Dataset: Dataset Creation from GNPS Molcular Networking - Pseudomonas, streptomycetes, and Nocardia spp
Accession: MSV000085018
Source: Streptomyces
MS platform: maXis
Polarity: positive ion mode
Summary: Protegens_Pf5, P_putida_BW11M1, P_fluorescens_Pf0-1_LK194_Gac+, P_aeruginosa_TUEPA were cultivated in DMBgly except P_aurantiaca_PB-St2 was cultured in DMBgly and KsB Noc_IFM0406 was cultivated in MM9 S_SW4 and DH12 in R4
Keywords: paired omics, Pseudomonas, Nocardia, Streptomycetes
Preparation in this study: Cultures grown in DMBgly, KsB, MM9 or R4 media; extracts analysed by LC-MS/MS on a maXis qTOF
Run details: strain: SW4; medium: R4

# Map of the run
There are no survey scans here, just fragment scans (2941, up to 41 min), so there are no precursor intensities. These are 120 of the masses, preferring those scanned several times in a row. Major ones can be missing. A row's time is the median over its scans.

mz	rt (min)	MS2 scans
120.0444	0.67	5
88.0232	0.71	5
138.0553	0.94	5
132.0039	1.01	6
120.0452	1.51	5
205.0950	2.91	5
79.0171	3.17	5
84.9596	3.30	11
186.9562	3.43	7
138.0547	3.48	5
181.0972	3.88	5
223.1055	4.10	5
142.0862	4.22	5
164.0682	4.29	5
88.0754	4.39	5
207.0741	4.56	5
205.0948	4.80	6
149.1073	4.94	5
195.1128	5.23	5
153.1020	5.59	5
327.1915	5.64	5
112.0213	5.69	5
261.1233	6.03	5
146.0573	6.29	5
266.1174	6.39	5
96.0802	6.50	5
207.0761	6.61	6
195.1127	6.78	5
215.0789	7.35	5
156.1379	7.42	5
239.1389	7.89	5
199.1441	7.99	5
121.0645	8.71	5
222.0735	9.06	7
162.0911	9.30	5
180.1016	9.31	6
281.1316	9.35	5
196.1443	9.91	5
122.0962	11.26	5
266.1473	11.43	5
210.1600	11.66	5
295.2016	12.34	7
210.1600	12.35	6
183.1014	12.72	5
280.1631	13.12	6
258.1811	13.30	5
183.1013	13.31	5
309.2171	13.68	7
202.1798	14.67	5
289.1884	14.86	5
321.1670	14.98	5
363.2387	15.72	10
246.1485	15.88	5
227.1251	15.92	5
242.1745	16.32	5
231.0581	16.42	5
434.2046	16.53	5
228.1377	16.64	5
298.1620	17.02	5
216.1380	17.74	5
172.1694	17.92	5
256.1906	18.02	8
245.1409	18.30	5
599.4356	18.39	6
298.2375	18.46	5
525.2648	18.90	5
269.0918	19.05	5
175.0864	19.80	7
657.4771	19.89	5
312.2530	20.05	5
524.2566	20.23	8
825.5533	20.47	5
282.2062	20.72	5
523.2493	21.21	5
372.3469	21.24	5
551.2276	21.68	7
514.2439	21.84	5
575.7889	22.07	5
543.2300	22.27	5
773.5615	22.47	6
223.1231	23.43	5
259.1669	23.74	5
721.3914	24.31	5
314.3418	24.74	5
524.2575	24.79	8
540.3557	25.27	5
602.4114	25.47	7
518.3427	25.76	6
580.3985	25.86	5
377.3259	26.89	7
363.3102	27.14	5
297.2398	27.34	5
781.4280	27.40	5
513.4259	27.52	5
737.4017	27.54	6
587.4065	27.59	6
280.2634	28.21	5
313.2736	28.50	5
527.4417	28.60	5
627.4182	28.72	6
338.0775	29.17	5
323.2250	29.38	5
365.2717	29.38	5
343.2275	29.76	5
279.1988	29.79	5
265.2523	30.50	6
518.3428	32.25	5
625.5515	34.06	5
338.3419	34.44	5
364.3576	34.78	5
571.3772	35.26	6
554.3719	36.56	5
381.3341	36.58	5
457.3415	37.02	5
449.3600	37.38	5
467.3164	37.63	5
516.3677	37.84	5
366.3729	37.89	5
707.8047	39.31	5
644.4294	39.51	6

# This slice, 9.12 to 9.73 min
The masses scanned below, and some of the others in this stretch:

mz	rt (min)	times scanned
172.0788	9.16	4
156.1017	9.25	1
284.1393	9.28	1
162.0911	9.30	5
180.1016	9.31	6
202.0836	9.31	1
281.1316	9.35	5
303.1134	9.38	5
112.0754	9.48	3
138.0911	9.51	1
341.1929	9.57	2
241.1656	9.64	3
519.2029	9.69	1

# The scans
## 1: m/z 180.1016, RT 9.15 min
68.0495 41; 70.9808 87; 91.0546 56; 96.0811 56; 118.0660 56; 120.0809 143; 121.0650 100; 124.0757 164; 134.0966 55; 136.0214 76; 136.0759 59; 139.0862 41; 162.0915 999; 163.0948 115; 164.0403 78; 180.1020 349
Ion C10H14NO2+, likely [M+H]+ of C10H13NO2; structure open.
Peak formulas, by exact mass:
68.0495 C4H6N+
91.0546 C7H7+ (C3H7NO2 lost)
96.0811 C6H10N+ (C4H4O2 lost)
118.0660 C8H8N+ (C2H6O2 lost)
120.0809 C8H10N+ (C2H4O2 lost)
121.0650 C8H9O+ (C2H5NO lost)
124.0757 C7H10NO+ (C3H4O lost)
134.0966 C9H12N+ (CH2O2 lost)
136.0759 C8H10NO+ (C2H4O lost)
162.0915 C10H12NO+ (H2O lost)
180.1020 C10H14NO2+ (precursor)

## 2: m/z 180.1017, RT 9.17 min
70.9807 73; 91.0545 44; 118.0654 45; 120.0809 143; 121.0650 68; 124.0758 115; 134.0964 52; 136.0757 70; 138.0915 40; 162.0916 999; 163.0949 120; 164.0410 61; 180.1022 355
Ion C10H14NO2+, likely [M+H]+ of C10H13NO2; structure open.
Peak formulas, by exact mass:
91.0545 C7H7+ (C3H7NO2 lost)
118.0654 C8H8N+ (C2H6O2 lost)
120.0809 C8H10N+ (C2H4O2 lost)
121.0650 C8H9O+ (C2H5NO lost)
124.0758 C7H10NO+ (C3H4O lost)
134.0964 C9H12N+ (CH2O2 lost)
136.0757 C8H10NO+ (C2H4O lost)
138.0915 C8H12NO+ (C2H2O lost)
162.0916 C10H12NO+ (H2O lost)
180.1022 C10H14NO2+ (precursor)

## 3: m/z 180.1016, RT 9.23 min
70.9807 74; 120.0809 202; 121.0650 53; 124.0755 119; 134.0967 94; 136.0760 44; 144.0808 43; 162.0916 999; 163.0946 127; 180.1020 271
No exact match. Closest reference: 5-acetyl-2,6-dimethyl-2,3-dihydro-1H-pyridin-4-one, CC(=O)C1=C(C)NC(C)CC1=O ([M+H]+ 168.1019), shifted by +12.0000 (+C). 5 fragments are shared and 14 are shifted. Ion C10H14NO2+, neutral C10H13NO2. The link is tentative.
Peak formulas, by exact mass:
120.0809 C8H10N+ (C2H4O2 lost)
121.0650 C8H9O+ (C2H5NO lost)
134.0967 C9H12N+ (CH2O2 lost)
144.0808 C10H10N+ (2 H2O lost)
162.0916 C10H12NO+ (H2O lost)
180.1020 C10H14NO2+ (precursor)

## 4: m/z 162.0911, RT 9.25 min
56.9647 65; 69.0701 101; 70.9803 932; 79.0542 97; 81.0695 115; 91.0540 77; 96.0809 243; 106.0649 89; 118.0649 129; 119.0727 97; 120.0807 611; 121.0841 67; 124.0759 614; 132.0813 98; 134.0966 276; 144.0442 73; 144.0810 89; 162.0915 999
Comes out with scan 1, and the two masses fit one molecule, C10H13NO2, as [M+H]+ there and [M+H-H2O]+ here. So this ion is probably C10H12NO+.
Peak formulas, by exact mass:
69.0701 C5H9+ (C5H3NO lost)
79.0542 C6H7+ (C4H5NO lost)
81.0695 C6H9+ (C4H3NO lost)
91.0540 C7H7+ (C3H5NO lost)
96.0809 C6H10N+ (C4H2O lost)
106.0649 C7H8N+ (C3H4O lost)
118.0649 C8H8N+ (C2H4O lost)
119.0727 C8H9N+•
120.0807 C8H10N+ (C2H2O lost)
124.0759 C7H10NO+ (C3H2 lost)
132.0813 C9H10N+ (CH2O lost)
134.0966 C9H12N+ (CO lost)
144.0810 C10H10N+ (H2O lost)
162.0915 C10H12NO+ (precursor)

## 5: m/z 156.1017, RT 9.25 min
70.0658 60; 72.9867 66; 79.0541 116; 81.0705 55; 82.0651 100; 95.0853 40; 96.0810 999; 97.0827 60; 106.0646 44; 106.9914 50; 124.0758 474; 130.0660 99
Ion C8H14NO2+, likely [M+H]+ of C8H13NO2; structure open.
Peak formulas, by exact mass:
70.0658 C4H8N+ (C4H6O2 lost)
79.0541 C6H7+ (C2H7NO2 lost)
81.0705 C6H9+ (C2H5NO2 lost)
82.0651 C5H8N+ (C3H6O2 lost)
95.0853 C7H11+ (CH3NO2 lost)
96.0810 C6H10N+ (C2H4O2 lost)
106.0646 C7H8N+
124.0758 C7H10NO+ (CH4O lost)

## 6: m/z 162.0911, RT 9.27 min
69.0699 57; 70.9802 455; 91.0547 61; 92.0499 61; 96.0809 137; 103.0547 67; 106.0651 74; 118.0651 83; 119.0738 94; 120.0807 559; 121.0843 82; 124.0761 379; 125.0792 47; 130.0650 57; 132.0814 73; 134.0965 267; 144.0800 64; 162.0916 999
Comes out with scan 1, and the two masses fit one molecule, C10H13NO2, as [M+H]+ there and [M+H-H2O]+ here. That would make the ion C10H12NO+.
Peak formulas, by exact mass:
69.0699 C5H9+ (C5H3NO lost)
91.0547 C7H7+ (C3H5NO lost)
92.0499 C6H6N+ (C4H6O lost)
96.0809 C6H10N+ (C4H2O lost)
103.0547 C8H7+ (C2H5NO lost)
106.0651 C7H8N+ (C3H4O lost)
118.0651 C8H8N+ (C2H4O lost)
119.0738 C8H9N+•
120.0807 C8H10N+ (C2H2O lost)
124.0761 C7H10NO+ (C3H2 lost)
130.0650 C9H8N+ (CH4O lost)
132.0814 C9H10N+ (CH2O lost)
134.0965 C9H12N+ (CO lost)
144.0800 C10H10N+ (H2O lost)
162.0916 C10H12NO+ (precursor)

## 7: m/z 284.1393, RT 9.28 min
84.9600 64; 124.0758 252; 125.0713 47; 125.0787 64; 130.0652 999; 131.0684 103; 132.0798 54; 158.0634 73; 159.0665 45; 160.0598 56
Tentatively cyclo(L-Trp-L-Pro), O=C1NC(Cc2c[nH]c3ccccc23)C(=O)N2CCCC12 or a related isomer (C16H17N3O2, [M+H]+). Class: Carboxylic acids and derivatives.
Peak formulas, by exact mass:
124.0758 C7H10NO+
125.0713 C6H9N2O+
130.0652 C9H8N+

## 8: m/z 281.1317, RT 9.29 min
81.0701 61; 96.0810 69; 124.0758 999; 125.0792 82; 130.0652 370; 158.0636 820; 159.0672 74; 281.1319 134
Best ion formula, uncertain: C14H21N2O2S+.
Peak formulas, by exact mass:
81.0701 C6H9+
96.0810 C6H10N+
124.0758 C7H10NO+
130.0652 C9H8N+
158.0636 C7H12NOS+
281.1319 C14H21N2O2S+ (precursor)

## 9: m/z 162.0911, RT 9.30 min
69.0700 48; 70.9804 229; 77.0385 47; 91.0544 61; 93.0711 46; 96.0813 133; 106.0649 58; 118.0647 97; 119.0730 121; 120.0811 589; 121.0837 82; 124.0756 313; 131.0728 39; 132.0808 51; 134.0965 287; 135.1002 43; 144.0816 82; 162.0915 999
Appears at about the same time as scan 1, and together they fit one molecule, C10H13NO2, as [M+H]+ there and [M+H-H2O]+ here. That would make the ion C10H12NO+.
Peak formulas, by exact mass:
69.0700 C5H9+ (C5H3NO lost)
77.0385 C6H5+ (C4H7NO lost)
91.0544 C7H7+ (C3H5NO lost)
96.0813 C6H10N+ (C4H2O lost)
106.0649 C7H8N+ (C3H4O lost)
118.0647 C8H8N+ (C2H4O lost)
119.0730 C8H9N+•
120.0811 C8H10N+ (C2H2O lost)
124.0756 C7H10NO+ (C3H2 lost)
132.0808 C9H10N+ (CH2O lost)
134.0965 C9H12N+ (CO lost)
144.0816 C10H10N+ (H2O lost)
162.0915 C10H12NO+ (precursor)

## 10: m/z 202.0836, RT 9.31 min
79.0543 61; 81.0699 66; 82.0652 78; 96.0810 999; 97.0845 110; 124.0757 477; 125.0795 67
Comes out with scan 1, and the two masses fit one molecule, C10H13NO2, as [M+H]+ there and [M+Na]+ here. The ion is then C10H13NNaO2+.
Peak formulas, by exact mass:
79.0543 C6H7+
81.0699 C6H9+
82.0652 C5H8N+
96.0810 C6H10N+
124.0757 C7H10NO+ (C3H3NaO lost)

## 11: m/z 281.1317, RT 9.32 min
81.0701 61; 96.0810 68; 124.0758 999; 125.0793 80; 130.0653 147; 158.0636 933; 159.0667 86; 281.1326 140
Best ion formula, uncertain: C14H21N2O2S+.
Peak formulas, by exact mass:
81.0701 C6H9+
96.0810 C6H10N+
124.0758 C7H10NO+
130.0653 C9H8N+
158.0636 C7H12NOS+
281.1326 C14H21N2O2S+ (precursor)

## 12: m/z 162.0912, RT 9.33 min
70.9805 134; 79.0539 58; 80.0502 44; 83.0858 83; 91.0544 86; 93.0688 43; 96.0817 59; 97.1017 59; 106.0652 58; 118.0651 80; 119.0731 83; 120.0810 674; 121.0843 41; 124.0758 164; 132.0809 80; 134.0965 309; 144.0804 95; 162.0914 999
Comes out with scan 1, and together they fit one molecule, C10H13NO2, as [M+H]+ there and [M+H-H2O]+ here. So this ion is probably C10H12NO+.
Peak formulas, by exact mass:
79.0539 C6H7+ (C4H5NO lost)
80.0502 C5H6N+ (C5H6O lost)
91.0544 C7H7+ (C3H5NO lost)
96.0817 C6H10N+ (C4H2O lost)
106.0652 C7H8N+ (C3H4O lost)
118.0651 C8H8N+ (C2H4O lost)
119.0731 C8H9N+•
120.0810 C8H10N+ (C2H2O lost)
124.0758 C7H10NO+ (C3H2 lost)
132.0809 C9H10N+ (CH2O lost)
134.0965 C9H12N+ (CO lost)
144.0804 C10H10N+ (H2O lost)
162.0914 C10H12NO+ (precursor)

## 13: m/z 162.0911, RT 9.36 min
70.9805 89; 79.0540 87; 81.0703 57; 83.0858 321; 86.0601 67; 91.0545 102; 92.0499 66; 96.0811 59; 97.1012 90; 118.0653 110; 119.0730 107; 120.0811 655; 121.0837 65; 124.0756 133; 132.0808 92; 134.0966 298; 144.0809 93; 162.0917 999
This mass peaks at the same time as that of scan 1, and the two masses fit one molecule, C10H13NO2, as [M+H]+ there and [M+H-H2O]+ here. That would make the ion C10H12NO+.
Peak formulas, by exact mass:
79.0540 C6H7+ (C4H5NO lost)
81.0703 C6H9+ (C4H3NO lost)
86.0601 C4H8NO+ (C6H4 lost)
91.0545 C7H7+ (C3H5NO lost)
92.0499 C6H6N+ (C4H6O lost)
96.0811 C6H10N+ (C4H2O lost)
118.0653 C8H8N+ (C2H4O lost)
119.0730 C8H9N+•
120.0811 C8H10N+ (C2H2O lost)
124.0756 C7H10NO+ (C3H2 lost)
132.0808 C9H10N+ (CH2O lost)
134.0966 C9H12N+ (CO lost)
144.0809 C10H10N+ (H2O lost)
162.0917 C10H12NO+ (precursor)

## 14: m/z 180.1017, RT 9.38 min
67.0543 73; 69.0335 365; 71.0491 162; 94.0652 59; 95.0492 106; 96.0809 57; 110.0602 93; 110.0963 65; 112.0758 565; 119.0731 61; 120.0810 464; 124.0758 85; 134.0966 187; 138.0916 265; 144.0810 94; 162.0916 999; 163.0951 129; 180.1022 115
The ion is C10H14NO2+.
Peak formulas, by exact mass:
67.0543 C5H7+
69.0335 C4H5O+
71.0491 C4H7O+
94.0652 C6H8N+ (C4H6O2 lost)
95.0492 C6H7O+ (C4H7NO lost)
96.0809 C6H10N+ (C4H4O2 lost)
110.0602 C6H8NO+ (C4H6O lost)
110.0963 C7H12N+ (C3H2O2 lost)
112.0758 C6H10NO+ (C4H4O lost)
120.0810 C8H10N+ (C2H4O2 lost)
124.0758 C7H10NO+ (C3H4O lost)
134.0966 C9H12N+ (CH2O2 lost)
138.0916 C8H12NO+ (C2H2O lost)
144.0810 C10H10N+ (2 H2O lost)
162.0916 C10H12NO+ (H2O lost)
180.1022 C10H14NO2+ (precursor)

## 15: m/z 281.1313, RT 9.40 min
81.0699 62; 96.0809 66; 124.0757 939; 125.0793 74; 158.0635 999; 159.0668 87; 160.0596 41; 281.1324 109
Best ion formula, uncertain: C14H21N2O2S+.
Peak formulas, by exact mass:
81.0699 C6H9+
96.0809 C6H10N+
124.0757 C7H10NO+
158.0635 C7H12NOS+
281.1324 C14H21N2O2S+ (precursor)

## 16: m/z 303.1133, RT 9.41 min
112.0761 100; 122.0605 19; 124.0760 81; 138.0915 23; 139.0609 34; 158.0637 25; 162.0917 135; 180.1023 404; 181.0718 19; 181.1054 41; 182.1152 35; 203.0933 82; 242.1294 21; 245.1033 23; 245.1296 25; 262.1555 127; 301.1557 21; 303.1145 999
Best ion formula, uncertain: C14H20N2NaO2S+. This ion alone may not settle the call.
Peak formulas, by exact mass:
112.0761 C6H10NO+
122.0605 C7H8NO+
124.0760 C7H10NO+
138.0915 C8H12NO+
158.0637 C7H12NOS+
162.0917 C10H12NO+
180.1023 C10H14NO2+
182.1152 C8H17NNaO2+
245.1296 C14H17N2O2+
303.1145 C14H20N2NaO2S+ (precursor)

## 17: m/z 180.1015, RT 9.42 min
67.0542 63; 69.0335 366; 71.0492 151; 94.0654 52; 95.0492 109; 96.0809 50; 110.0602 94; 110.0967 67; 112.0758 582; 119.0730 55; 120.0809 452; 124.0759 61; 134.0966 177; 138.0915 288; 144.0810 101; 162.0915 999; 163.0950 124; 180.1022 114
The ion is C10H14NO2+.
Peak formulas, by exact mass:
67.0542 C5H7+
69.0335 C4H5O+
71.0492 C4H7O+
94.0654 C6H8N+ (C4H6O2 lost)
95.0492 C6H7O+ (C4H7NO lost)
96.0809 C6H10N+ (C4H4O2 lost)
110.0602 C6H8NO+ (C4H6O lost)
110.0967 C7H12N+ (C3H2O2 lost)
112.0758 C6H10NO+ (C4H4O lost)
120.0809 C8H10N+ (C2H4O2 lost)
124.0759 C7H10NO+ (C3H4O lost)
134.0966 C9H12N+ (CH2O2 lost)
138.0915 C8H12NO+ (C2H2O lost)
144.0810 C10H10N+ (2 H2O lost)
162.0915 C10H12NO+ (H2O lost)
180.1022 C10H14NO2+ (precursor)

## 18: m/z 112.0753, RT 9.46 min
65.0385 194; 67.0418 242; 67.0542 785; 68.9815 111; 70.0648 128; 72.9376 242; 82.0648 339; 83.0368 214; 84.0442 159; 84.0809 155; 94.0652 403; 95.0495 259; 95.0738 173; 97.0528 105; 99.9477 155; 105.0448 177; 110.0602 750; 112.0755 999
The ion is C6H10NO+.
Peak formulas, by exact mass:
65.0385 C5H5+ (CH5NO lost)
67.0542 C5H7+ (CH3NO lost)
70.0648 C4H8N+ (C2H2O lost)
82.0648 C5H8N+ (CH2O lost)
84.0442 C4H6NO+ (C2H4 lost)
84.0809 C5H10N+ (CO lost)
94.0652 C6H8N+ (H2O lost)
95.0495 C6H7O+ (NH3 lost)
112.0755 C6H10NO+ (precursor)

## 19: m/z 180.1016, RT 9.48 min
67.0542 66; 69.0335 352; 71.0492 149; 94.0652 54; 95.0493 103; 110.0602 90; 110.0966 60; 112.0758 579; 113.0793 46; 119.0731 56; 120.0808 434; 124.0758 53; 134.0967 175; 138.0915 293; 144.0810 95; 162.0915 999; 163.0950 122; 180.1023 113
The ion is C10H14NO2+.
Peak formulas, by exact mass:
67.0542 C5H7+
69.0335 C4H5O+
71.0492 C4H7O+
94.0652 C6H8N+ (C4H6O2 lost)
95.0493 C6H7O+ (C4H7NO lost)
110.0602 C6H8NO+ (C4H6O lost)
110.0966 C7H12N+ (C3H2O2 lost)
112.0758 C6H10NO+ (C4H4O lost)
120.0808 C8H10N+ (C2H4O2 lost)
124.0758 C7H10NO+ (C3H4O lost)
134.0967 C9H12N+ (CH2O2 lost)
138.0915 C8H12NO+ (C2H2O lost)
144.0810 C10H10N+ (2 H2O lost)
162.0915 C10H12NO+ (H2O lost)
180.1023 C10H14NO2+ (precursor)

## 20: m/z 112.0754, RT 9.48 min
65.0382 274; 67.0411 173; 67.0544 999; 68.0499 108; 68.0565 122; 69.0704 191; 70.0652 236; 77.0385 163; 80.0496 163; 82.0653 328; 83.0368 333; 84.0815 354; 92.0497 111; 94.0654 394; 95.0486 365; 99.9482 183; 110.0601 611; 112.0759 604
The ion is C6H10NO+.
Peak formulas, by exact mass:
65.0382 C5H5+ (CH5NO lost)
67.0544 C5H7+ (CH3NO lost)
68.0499 C4H6N+ (C2H4O lost)
69.0704 C5H9+ (HNCO lost)
70.0652 C4H8N+ (C2H2O lost)
77.0385 C6H5+ (H2O + NH3 lost)
80.0496 C5H6N+ (CH4O lost)
82.0653 C5H8N+ (CH2O lost)
84.0815 C5H10N+ (CO lost)
94.0654 C6H8N+ (H2O lost)
95.0486 C6H7O+ (NH3 lost)
112.0759 C6H10NO+ (precursor)

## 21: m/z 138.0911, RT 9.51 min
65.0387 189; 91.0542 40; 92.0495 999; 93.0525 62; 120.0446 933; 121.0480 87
The ion is C8H12NO+.
Peak formulas, by exact mass:
65.0387 C5H5+ (C3H7NO lost)
91.0542 C7H7+ (CH5NO lost)
92.0495 C6H6N+ (C2H6O lost)

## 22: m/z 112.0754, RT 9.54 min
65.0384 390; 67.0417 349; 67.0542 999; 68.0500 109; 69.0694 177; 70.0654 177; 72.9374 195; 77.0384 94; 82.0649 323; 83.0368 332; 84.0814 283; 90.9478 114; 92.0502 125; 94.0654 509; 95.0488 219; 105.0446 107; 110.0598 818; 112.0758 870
The ion is C6H10NO+.
Peak formulas, by exact mass:
65.0384 C5H5+ (CH5NO lost)
67.0542 C5H7+ (CH3NO lost)
68.0500 C4H6N+ (C2H4O lost)
69.0694 C5H9+ (HNCO lost)
70.0654 C4H8N+ (C2H2O lost)
77.0384 C6H5+ (H2O + NH3 lost)
82.0649 C5H8N+ (CH2O lost)
84.0814 C5H10N+ (CO lost)
94.0654 C6H8N+ (H2O lost)
95.0488 C6H7O+ (NH3 lost)
112.0758 C6H10NO+ (precursor)

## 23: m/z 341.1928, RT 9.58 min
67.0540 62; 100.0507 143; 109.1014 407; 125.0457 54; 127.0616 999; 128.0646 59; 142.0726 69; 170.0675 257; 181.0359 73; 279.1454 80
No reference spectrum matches. Candidate ion formulas, none certain: C14H25N6O4+ 0.36. Small ions: 109.1014 C8H13+, 100.0507 C3H6N3O+, 67.0540 C5H7+.

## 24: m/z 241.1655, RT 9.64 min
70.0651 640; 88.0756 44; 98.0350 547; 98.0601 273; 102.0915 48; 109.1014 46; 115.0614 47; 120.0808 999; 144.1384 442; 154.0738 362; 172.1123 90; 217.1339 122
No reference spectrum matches. Candidate ion formulas, none certain: C11H21N4O2+ 0.43. Small ions: 144.1384 C8H18NO+, 120.0808 C8H10N+, 98.0601 C5H8NO+, 98.0350 C3H4N3O+, 70.0651 C4H8N+.

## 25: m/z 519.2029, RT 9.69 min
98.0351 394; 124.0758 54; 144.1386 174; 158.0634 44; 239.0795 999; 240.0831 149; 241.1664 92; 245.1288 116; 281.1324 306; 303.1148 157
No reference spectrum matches. No formula scored well. Small ions: 144.1386 C8H18NO+, 124.0758 C7H10NO+, 98.0351 C3H4N3O+.

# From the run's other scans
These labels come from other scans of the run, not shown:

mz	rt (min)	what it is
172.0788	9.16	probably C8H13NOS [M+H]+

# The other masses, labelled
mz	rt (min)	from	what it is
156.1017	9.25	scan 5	probably C8H13NO2 [M+H]+
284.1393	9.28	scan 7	tentatively cyclo(L-Trp-L-Pro) or an isomer, C16H17N3O2 [M+H]+
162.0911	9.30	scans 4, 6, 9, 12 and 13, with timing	probably [M+H-H2O]+ of the molecule that gives 180.1016 (C10H13NO2)
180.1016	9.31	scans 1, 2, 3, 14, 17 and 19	probably C10H13NO2 [M+H]+
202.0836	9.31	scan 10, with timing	probably [M+Na]+ of the molecule that gives 180.1016 (C10H13NO2)
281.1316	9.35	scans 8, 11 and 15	tentatively C14H21N2O2S+
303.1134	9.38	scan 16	tentatively C14H20N2NaO2S+
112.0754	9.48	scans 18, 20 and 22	C6H10NO+
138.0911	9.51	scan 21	C8H12NO+
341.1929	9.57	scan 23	no label
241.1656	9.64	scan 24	no label
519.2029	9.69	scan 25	no label

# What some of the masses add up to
- At 9.31 min, 3 masses probably come from one molecule, C10H13NO2: 180.1016 [M+H]+, 202.0836 [M+Na]+ and 162.0911 [M+H-H2O]+.